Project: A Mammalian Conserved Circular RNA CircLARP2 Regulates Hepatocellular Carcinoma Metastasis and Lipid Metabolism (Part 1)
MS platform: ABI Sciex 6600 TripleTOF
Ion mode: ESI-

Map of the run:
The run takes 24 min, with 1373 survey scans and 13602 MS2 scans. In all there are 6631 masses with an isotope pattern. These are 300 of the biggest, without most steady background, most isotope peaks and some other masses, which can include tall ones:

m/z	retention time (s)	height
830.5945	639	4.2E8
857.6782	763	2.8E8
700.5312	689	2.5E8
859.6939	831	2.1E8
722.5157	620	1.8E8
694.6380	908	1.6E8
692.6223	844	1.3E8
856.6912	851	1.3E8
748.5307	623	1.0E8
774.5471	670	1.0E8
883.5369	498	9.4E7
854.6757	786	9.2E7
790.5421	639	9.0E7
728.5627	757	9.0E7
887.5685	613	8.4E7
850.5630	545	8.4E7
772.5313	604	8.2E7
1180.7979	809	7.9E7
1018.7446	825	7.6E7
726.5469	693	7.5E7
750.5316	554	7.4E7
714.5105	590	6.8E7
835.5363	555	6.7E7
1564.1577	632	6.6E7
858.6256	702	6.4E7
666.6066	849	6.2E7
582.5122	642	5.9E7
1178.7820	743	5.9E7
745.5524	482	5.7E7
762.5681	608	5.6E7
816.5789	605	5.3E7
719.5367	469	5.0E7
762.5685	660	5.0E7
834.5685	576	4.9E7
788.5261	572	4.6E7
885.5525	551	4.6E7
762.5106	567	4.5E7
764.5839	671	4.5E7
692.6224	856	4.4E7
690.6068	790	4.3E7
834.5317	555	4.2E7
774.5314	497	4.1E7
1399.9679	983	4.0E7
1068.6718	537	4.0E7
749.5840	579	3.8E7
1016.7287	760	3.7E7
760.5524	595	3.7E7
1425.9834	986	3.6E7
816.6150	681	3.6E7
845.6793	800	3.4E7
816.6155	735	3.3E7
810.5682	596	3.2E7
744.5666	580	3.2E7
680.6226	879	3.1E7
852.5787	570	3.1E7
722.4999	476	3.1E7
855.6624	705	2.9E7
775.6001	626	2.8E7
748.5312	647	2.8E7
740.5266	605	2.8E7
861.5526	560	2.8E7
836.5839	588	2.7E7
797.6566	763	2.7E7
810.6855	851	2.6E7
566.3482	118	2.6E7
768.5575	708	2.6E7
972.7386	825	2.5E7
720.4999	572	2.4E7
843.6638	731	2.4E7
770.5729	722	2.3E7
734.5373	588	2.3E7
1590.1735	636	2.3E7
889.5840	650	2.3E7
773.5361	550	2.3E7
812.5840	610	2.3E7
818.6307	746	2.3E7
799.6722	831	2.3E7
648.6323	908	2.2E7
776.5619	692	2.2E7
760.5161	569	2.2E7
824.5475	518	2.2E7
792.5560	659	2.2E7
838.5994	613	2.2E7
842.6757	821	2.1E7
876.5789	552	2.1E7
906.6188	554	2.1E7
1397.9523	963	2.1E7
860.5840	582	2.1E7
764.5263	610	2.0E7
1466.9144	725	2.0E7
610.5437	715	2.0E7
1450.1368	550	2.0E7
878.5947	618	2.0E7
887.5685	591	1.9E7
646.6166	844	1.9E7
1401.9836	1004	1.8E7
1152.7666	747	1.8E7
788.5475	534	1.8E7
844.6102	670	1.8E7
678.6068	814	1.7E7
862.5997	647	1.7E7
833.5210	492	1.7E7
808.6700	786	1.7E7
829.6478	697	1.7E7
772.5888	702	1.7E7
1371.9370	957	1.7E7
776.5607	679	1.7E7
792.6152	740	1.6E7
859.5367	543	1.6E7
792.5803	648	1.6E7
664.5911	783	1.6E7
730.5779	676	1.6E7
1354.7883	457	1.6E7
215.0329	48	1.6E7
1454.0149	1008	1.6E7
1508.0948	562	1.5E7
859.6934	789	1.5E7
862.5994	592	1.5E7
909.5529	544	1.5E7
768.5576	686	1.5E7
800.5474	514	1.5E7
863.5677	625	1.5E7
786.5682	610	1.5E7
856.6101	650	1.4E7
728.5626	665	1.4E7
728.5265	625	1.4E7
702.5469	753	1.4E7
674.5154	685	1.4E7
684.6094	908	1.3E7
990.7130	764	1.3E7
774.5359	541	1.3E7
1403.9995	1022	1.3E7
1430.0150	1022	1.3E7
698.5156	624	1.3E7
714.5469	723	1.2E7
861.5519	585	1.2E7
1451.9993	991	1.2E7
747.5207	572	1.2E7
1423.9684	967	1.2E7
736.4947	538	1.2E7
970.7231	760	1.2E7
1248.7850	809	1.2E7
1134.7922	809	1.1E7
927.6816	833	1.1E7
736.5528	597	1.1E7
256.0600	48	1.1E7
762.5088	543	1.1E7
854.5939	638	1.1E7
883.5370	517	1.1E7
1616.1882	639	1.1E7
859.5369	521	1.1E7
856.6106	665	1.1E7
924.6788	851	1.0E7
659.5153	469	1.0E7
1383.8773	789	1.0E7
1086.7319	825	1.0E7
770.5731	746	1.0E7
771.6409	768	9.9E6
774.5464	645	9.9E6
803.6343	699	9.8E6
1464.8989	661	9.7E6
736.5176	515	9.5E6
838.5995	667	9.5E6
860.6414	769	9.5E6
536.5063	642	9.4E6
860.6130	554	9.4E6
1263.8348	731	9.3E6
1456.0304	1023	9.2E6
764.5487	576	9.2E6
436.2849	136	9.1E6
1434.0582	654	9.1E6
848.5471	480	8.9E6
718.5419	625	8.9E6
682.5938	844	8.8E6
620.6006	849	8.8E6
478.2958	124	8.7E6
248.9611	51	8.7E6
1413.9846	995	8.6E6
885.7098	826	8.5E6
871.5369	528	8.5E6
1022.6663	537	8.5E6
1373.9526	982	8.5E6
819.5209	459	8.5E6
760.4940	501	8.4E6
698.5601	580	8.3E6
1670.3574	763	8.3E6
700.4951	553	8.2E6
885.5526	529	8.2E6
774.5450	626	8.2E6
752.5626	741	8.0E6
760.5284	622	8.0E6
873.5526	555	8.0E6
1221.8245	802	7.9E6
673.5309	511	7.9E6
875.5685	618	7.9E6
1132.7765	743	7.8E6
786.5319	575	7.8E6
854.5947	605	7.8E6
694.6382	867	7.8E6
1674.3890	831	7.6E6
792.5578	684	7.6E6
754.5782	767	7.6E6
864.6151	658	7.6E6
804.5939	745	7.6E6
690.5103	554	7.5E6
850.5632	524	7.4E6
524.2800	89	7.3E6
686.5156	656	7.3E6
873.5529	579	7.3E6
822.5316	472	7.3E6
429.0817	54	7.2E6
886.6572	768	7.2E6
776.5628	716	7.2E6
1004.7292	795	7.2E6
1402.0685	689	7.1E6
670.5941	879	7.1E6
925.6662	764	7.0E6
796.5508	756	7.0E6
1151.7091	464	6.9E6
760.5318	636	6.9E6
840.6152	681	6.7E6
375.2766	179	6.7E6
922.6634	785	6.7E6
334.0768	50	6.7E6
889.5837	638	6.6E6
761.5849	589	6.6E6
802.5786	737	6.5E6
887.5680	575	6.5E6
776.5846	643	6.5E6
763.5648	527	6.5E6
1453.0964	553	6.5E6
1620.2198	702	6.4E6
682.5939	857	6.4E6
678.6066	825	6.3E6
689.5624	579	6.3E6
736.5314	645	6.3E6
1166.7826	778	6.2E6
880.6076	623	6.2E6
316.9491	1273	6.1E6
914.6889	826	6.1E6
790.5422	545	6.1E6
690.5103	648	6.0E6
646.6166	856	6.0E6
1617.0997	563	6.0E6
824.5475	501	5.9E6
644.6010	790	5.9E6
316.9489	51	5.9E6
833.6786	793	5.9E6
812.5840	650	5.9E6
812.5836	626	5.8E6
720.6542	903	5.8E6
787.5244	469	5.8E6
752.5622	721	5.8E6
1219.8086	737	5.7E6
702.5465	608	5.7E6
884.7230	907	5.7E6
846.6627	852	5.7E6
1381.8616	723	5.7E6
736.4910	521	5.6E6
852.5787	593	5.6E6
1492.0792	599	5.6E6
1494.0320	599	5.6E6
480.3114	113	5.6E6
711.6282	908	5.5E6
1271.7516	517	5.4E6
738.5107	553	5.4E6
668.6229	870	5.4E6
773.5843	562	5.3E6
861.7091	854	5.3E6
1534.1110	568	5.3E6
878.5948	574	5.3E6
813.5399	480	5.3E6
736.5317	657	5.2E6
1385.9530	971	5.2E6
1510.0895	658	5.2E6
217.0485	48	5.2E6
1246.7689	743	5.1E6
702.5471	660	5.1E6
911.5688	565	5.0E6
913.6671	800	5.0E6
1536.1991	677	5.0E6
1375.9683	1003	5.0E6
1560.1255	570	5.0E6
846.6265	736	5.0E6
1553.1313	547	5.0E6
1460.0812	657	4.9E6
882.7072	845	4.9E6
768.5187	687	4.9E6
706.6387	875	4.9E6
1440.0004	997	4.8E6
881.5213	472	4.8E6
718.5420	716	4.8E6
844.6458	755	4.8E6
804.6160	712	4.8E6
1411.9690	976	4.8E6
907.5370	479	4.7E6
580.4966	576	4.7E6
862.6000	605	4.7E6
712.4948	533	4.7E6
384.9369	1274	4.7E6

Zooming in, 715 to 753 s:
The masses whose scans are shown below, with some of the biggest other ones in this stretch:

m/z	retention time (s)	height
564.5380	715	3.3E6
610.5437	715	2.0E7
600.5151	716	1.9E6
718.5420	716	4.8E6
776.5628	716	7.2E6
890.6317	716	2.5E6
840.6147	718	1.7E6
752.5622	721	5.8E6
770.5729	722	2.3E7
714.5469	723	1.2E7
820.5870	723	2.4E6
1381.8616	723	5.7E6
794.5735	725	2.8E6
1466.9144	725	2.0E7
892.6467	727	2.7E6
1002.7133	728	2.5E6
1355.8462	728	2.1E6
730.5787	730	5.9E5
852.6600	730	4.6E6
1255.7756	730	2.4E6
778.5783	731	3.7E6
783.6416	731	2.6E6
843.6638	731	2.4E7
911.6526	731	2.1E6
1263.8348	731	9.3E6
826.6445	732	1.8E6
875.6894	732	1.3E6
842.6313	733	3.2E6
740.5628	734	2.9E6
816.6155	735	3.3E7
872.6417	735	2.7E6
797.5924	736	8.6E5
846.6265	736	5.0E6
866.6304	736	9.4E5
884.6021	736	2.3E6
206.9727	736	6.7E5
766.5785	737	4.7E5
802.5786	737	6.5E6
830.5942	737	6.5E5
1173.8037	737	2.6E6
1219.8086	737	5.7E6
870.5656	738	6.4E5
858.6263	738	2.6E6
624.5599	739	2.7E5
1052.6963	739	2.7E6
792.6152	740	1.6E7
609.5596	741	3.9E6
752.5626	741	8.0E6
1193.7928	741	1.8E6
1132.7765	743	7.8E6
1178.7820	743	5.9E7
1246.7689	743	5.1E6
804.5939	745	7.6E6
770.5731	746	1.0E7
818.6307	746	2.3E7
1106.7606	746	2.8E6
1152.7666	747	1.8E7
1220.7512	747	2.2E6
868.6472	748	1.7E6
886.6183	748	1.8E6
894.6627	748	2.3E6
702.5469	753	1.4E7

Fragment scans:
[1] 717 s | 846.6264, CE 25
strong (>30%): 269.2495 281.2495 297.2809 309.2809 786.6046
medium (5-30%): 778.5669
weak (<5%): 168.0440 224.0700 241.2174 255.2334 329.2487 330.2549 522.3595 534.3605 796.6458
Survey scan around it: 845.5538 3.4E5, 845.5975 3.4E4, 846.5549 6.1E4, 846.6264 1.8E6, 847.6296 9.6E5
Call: [M+HCOO]- of PC 37:1, C45H88NO8P (rule-based lipid annotation).

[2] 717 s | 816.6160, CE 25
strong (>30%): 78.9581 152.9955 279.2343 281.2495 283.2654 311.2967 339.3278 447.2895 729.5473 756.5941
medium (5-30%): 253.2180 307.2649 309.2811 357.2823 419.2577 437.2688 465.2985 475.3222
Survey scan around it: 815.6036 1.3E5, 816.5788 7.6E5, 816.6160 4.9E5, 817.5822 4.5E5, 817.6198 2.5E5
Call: Neutral losses: C2H4O2 to 756.5941. Ion formula probably C45H87NO9P-. The call may need more than this one scan. (p = 0.77) The spectrum may be mixed.

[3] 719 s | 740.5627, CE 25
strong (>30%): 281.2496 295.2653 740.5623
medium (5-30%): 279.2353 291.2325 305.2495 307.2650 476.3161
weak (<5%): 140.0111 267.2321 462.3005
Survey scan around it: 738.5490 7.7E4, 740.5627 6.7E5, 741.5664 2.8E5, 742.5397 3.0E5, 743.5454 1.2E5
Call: Ion C42H79NO7P-, likely [M-H]- of C42H80NO7P; structure open. (p = 0.99)

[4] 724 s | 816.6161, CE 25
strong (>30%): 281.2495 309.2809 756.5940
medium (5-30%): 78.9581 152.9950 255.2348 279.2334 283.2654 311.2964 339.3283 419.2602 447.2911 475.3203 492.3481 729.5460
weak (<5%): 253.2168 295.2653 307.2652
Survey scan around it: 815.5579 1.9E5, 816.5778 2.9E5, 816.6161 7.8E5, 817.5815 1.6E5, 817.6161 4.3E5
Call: Neutral losses: C2H4O2 to 756.5940. Tentatively the lipid PC O-36:2 (C44H86NO7P, [M+HCOO]-). (p = 0.51)

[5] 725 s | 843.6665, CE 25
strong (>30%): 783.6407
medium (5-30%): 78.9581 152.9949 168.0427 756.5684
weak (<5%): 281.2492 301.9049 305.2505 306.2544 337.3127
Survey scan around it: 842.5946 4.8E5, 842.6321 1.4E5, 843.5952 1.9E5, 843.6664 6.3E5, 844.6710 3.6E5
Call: Likely the lipid SM 41:2;O2 (C46H91N2O6P, [M+HCOO]-). (p = 0.85)

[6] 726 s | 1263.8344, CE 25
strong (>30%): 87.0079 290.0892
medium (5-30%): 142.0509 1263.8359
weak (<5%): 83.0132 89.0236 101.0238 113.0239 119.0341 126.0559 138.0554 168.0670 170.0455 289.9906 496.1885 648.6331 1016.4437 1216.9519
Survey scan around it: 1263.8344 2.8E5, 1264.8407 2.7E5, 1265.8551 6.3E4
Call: Ion C65H119N2O21-, likely [M-H]- of C65H120N2O21; structure open. (p = 0.93). Class: Sphingolipids.
Chance of each structure for C65H120N2O21 [M-H]-:
- GM3 d18:1/24:0, CCCCCCCCCCCCCC=CC(O)C(COC1OC(CO)C(OC2OC(CO)C(O)C(OC3(C(=O)O)CC(O)C(NC(C)=O)C(C(O)C(O)CO)O3)C2O)C(O)C1O)NC(=O)CCCCCCCCCCCCCCCCCCCCCCC 0.28
- GM3 d20:1/22:0, CCCCCCCCCCCCCCCC=CC(O)C(COC1OC(CO)C(OC2OC(CO)C(O)C(OC3(C(=O)O)CC(O)C(NC(C)=O)C(C(O)C(O)CO)O3)C2O)C(O)C1O)NC(=O)CCCCCCCCCCCCCCCCCCCCC 0.10
- other 0.62

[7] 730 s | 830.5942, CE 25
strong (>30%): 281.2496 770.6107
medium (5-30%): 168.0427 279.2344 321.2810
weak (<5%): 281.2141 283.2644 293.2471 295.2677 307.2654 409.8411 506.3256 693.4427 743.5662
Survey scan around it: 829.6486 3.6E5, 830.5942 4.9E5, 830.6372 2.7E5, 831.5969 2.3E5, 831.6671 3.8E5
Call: Ion formula probably C45H85NO10P-. (p = 0.74)

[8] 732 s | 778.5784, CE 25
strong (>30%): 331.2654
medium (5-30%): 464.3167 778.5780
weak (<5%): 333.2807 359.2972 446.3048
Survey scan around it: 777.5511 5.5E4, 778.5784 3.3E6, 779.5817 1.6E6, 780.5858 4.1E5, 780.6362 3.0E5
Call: Tentatively the lipid PE O-40:5 (C45H82NO7P, [M-H]-). (p = 0.52)

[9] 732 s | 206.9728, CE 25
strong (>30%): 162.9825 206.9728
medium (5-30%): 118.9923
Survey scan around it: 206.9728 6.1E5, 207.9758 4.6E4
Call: Reads as inorganic or metal-containing ion. (p = 0.80)

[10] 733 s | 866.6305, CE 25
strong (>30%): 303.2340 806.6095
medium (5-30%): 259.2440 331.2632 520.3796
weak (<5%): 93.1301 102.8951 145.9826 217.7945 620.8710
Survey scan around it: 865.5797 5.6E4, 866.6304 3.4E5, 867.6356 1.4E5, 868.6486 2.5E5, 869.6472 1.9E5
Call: Neutral losses: C2H4O2 to 806.6095. Tentatively the lipid PC O-40:5 (C48H88NO7P, [M+HCOO]-). (p = 0.57)

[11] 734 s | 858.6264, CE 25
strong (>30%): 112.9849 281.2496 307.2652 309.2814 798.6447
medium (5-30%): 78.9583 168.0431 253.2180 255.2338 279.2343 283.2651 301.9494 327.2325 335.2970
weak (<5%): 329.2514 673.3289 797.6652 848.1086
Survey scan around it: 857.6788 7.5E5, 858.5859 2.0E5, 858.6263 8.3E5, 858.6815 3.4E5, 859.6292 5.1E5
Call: Ion formula C47H89NO10P-; adduct and structure open. (p = 0.97)

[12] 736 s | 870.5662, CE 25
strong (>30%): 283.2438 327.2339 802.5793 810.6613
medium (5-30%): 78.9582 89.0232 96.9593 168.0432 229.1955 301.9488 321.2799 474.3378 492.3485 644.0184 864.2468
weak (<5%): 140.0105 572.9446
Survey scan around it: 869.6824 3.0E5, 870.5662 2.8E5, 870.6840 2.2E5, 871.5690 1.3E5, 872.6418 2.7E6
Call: Tentatively the lipid PE O-42:7 (C47H82NO7P, [M-H+HCOONa]-). This ion alone may not settle the call. (p = 0.60)

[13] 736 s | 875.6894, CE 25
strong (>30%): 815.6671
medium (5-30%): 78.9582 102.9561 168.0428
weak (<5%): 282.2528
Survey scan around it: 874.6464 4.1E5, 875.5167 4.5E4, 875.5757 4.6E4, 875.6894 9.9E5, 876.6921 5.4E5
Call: Neutral losses: C2H4O2 to 815.6671. Likely the lipid SM 42:1;O3 (C47H95N2O7P, [M+HCOO]-). (p = 0.85)

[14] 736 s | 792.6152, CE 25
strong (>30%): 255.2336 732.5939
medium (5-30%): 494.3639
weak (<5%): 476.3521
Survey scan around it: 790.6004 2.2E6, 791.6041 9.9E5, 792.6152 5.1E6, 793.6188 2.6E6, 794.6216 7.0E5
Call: Neutral losses: C2H4O2 to 732.5939. Tentatively the lipid PC O-34:0 (C42H86NO7P, [M+HCOO]-). (p = 0.68)

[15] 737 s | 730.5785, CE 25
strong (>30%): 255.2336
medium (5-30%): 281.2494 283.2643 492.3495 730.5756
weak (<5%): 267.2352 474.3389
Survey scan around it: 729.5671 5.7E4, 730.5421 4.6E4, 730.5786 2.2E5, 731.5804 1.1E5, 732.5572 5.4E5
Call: Ion C41H81NO7P-, likely [M-H]- of C41H82NO7P; structure open. (p = 0.93)

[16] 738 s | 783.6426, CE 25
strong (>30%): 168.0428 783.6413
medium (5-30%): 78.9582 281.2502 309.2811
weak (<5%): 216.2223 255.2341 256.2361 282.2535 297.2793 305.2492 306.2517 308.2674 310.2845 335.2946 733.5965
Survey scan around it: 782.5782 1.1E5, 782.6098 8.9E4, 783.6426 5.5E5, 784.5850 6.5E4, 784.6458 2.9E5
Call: This mass peaks at the same time as that of scan 5, which has this ion among its fragments, so it may be a piece formed before the scan. Going by this scan only: Likely the lipid SM 40:2;O2 (C45H89N2O6P, [M-H]-). (p = 0.87)

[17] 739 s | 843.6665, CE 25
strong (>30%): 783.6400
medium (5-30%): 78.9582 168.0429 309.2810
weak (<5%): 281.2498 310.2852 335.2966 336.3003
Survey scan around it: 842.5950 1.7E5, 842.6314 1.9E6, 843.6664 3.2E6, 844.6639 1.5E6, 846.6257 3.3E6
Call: Likely the lipid SM 41:2;O2 (C46H91N2O6P, [M+HCOO]-). (p = 0.86)

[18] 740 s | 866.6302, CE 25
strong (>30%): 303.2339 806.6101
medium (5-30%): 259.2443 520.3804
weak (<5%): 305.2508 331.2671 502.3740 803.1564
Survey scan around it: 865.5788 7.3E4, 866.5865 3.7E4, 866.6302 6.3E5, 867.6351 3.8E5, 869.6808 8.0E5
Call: Neutral losses: C2H4O2 to 806.6101. Tentatively the lipid PC O-40:5 (C48H88NO7P, [M+HCOO]-). (p = 0.58)

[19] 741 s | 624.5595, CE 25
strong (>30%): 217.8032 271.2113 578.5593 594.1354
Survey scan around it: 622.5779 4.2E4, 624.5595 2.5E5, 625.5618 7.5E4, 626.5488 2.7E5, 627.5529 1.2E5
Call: Ion formula probably C38H74NO5-. Much of the strong signal is not assigned to this ion.

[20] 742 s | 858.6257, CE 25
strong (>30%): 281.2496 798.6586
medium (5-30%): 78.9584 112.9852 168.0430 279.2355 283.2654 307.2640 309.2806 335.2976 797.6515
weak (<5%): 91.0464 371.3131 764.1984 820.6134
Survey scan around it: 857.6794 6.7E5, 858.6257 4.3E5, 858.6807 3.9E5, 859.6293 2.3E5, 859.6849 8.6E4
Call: Ion formula C47H89NO10P-; adduct and structure open. (p = 0.94) Class: Glycerophospholipids.

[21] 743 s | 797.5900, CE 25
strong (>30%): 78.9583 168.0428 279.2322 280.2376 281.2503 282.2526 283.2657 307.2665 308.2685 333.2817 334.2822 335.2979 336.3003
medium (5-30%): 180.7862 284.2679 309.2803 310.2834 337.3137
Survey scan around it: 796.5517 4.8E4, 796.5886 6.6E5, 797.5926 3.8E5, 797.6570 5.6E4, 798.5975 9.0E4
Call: Ion formula probably C45H83NO8P-. The selected precursor is its M+1 isotope peak.

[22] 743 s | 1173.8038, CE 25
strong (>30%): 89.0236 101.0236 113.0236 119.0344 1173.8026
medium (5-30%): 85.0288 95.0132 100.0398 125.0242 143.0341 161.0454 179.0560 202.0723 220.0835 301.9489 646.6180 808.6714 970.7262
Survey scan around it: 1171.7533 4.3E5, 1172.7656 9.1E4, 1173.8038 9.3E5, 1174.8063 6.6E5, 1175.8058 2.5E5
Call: Ion formula C62H113N2O18-; adduct and structure open.

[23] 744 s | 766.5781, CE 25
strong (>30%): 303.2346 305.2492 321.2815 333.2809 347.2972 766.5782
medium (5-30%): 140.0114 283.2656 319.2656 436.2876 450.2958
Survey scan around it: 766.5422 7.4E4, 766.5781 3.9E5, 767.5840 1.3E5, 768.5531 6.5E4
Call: Ion C44H81NO7P-, likely [M-H]- of C44H82NO7P; structure open. (p = 0.78) Class: Glycerophospholipids.

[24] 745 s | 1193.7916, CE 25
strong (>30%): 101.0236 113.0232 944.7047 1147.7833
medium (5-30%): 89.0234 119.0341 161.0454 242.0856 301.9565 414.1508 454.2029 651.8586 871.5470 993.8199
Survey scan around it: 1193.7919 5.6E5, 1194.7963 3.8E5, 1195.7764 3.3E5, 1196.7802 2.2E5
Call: Neutral losses: CH2O2 to 1147.7833. Ion formula C61H113N2O20-; adduct and structure open. This scan alone may not settle the call.

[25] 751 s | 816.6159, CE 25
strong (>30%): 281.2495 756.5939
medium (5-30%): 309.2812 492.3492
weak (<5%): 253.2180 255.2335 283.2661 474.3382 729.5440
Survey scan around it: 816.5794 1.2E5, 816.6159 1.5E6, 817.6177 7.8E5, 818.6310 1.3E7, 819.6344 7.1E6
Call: Ion C45H87NO9P-, likely [M+HCOO]- of C44H86NO7P; structure open. (p = 0.98) Class: Glycerophospholipids.

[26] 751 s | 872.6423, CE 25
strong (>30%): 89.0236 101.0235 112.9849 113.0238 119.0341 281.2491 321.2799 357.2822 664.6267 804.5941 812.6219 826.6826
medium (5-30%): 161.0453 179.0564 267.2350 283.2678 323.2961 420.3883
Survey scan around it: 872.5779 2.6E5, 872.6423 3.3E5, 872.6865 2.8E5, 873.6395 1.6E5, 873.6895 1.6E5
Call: Ion C48H91NO10P-, likely [M+HCOO]- of C47H90NO8P; structure open. (p = 0.91)

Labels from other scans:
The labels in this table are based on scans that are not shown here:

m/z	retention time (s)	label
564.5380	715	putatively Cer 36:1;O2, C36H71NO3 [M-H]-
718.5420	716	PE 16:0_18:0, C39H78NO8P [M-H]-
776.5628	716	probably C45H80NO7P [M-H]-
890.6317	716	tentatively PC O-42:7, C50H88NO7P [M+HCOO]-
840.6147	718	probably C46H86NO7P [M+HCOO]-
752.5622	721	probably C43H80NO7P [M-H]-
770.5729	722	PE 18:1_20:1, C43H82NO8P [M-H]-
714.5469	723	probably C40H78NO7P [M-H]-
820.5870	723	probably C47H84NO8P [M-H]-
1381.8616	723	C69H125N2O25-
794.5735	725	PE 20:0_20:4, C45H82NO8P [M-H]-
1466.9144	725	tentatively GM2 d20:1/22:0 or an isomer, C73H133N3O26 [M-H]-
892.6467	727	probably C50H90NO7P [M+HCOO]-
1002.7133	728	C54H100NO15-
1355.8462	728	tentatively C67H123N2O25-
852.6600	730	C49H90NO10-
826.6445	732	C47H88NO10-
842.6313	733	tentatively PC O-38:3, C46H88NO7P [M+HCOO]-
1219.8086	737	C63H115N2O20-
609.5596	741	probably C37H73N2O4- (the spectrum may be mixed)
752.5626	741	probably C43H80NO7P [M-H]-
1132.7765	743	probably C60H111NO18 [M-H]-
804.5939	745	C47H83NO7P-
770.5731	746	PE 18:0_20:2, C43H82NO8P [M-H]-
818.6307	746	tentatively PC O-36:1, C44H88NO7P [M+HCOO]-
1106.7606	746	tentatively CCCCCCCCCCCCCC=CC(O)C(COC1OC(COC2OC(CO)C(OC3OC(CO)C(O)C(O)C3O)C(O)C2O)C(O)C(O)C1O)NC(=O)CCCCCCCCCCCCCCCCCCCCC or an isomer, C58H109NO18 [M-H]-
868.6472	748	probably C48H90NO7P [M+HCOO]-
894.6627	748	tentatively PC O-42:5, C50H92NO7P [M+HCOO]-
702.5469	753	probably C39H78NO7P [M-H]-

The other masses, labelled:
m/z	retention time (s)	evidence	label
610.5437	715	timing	probably [M+HCOO]- of the molecule that gives 564.5380 (putatively Cer 36:1;O2)
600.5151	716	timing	probably [M+Cl]- of the molecule that gives 564.5380 (putatively Cer 36:1;O2)
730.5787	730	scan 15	probably C41H82NO7P [M-H]-
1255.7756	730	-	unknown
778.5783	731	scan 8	tentatively PE O-40:5, C45H82NO7P [M-H]-
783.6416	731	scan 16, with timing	likely SM 40:2;O2, C45H89N2O6P [M-H]-, though it may just be an in-source fragment of the molecule that gives 843.6638 (likely SM 41:2;O2)
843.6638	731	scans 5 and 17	likely SM 41:2;O2, C46H91N2O6P [M+HCOO]-
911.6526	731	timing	probably [M+HCOO+HCOONa]- of the molecule that gives 843.6638 (likely SM 41:2;O2)
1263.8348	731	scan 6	probably C65H120N2O21 [M-H]-
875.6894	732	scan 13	likely SM 42:1;O3, C47H95N2O7P [M+HCOO]-
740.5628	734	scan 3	probably C42H80NO7P [M-H]-
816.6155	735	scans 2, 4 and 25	tentatively PC O-36:2, C44H86NO7P [M+HCOO]-
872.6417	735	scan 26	probably C47H90NO8P [M+HCOO]-
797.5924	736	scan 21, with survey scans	probably an isotope peak of 796.5891
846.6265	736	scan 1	PC 37:1, C45H88NO8P [M+HCOO]-
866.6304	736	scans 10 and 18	tentatively PC O-40:5, C48H88NO7P [M+HCOO]-
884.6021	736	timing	probably [M+HCOO+HCOONa]- of the molecule that gives 816.6155 (tentatively PC O-36:2)
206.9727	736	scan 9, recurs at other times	probably an inorganic or metal-containing ion (perhaps background, or a peak's tail)
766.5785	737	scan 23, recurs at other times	probably C44H82NO7P [M-H]- (perhaps background, or a peak's tail)
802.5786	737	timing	probably [M-H]- of the molecule that gives 870.5656 (tentatively PE O-42:7)
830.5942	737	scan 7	tentatively C45H85NO10P-
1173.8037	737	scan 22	probably C62H113N2O18-
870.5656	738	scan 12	tentatively PE O-42:7, C47H82NO7P [M-H+HCOONa]-
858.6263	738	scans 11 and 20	C47H89NO10P-
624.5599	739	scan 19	tentatively C38H74NO5- (the spectrum may be mixed)
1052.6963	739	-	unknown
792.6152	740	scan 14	tentatively PC O-34:0, C42H86NO7P [M+HCOO]-
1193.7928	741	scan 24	probably C61H113N2O20-
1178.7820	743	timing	probably [M+HCOO]- of the molecule that gives 1132.7765 (C60H111NO18)
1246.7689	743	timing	probably [M+CF3COO]- of the molecule that gives 1132.7765 (C60H111NO18)
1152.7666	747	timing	probably [M+HCOO]- of the molecule that gives 1106.7606 (C58H109NO18)
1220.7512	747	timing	probably [M+CF3COO]- of the molecule that gives 1106.7606 (C58H109NO18)
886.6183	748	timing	probably [M+HCOO+HCOONa]- of the molecule that gives 818.6307 (tentatively PC O-36:1)

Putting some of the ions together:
- At 715 s, 3 masses probably come from one molecule, putatively Cer 36:1;O2 (C36H71NO3): 564.5380 [M-H]-, 610.5437 [M+HCOO]- and 600.5151 [M+Cl]-.
- At 731 s, 2 masses probably come from one molecule, likely SM 41:2;O2 (C46H91N2O6P): 843.6638 [M+HCOO]- and 911.6526 [M+HCOO+HCOONa]-.
- At 735 s, 2 masses probably come from one molecule, tentatively PC O-36:2 (C44H86NO7P): 816.6155 [M+HCOO]- and 884.6021 [M+HCOO+HCOONa]-.
- At 738 s, 2 masses probably come from one molecule, tentatively PE O-42:7 (C47H82NO7P): 870.5656 [M-H+HCOONa]- and 802.5786 [M-H]-.
- At 743 s, 3 masses probably come from one molecule, C60H111NO18: 1132.7765 [M-H]-, 1178.7820 [M+HCOO]- and 1246.7689 [M+CF3COO]-.
- At 746 s, 2 masses probably come from one molecule, tentatively PC O-36:1 (C44H88NO7P): 818.6307 [M+HCOO]- and 886.6183 [M+HCOO+HCOONa]-.
- At 746 s, 3 masses probably come from one molecule, tentatively CCCCCCCCCCCCCC=CC(O)C(COC1OC(COC2OC(CO)C(OC3OC(CO)C(O)C(O)C3O)C(O)C2O)C(O)C(O)C1O)NC(=O)CCCCCCCCCCCCCCCCCCCCC or an isomer (C58H109NO18): 1106.7606 [M-H]-, 1152.7666 [M+HCOO]- and 1220.7512 [M+CF3COO]-.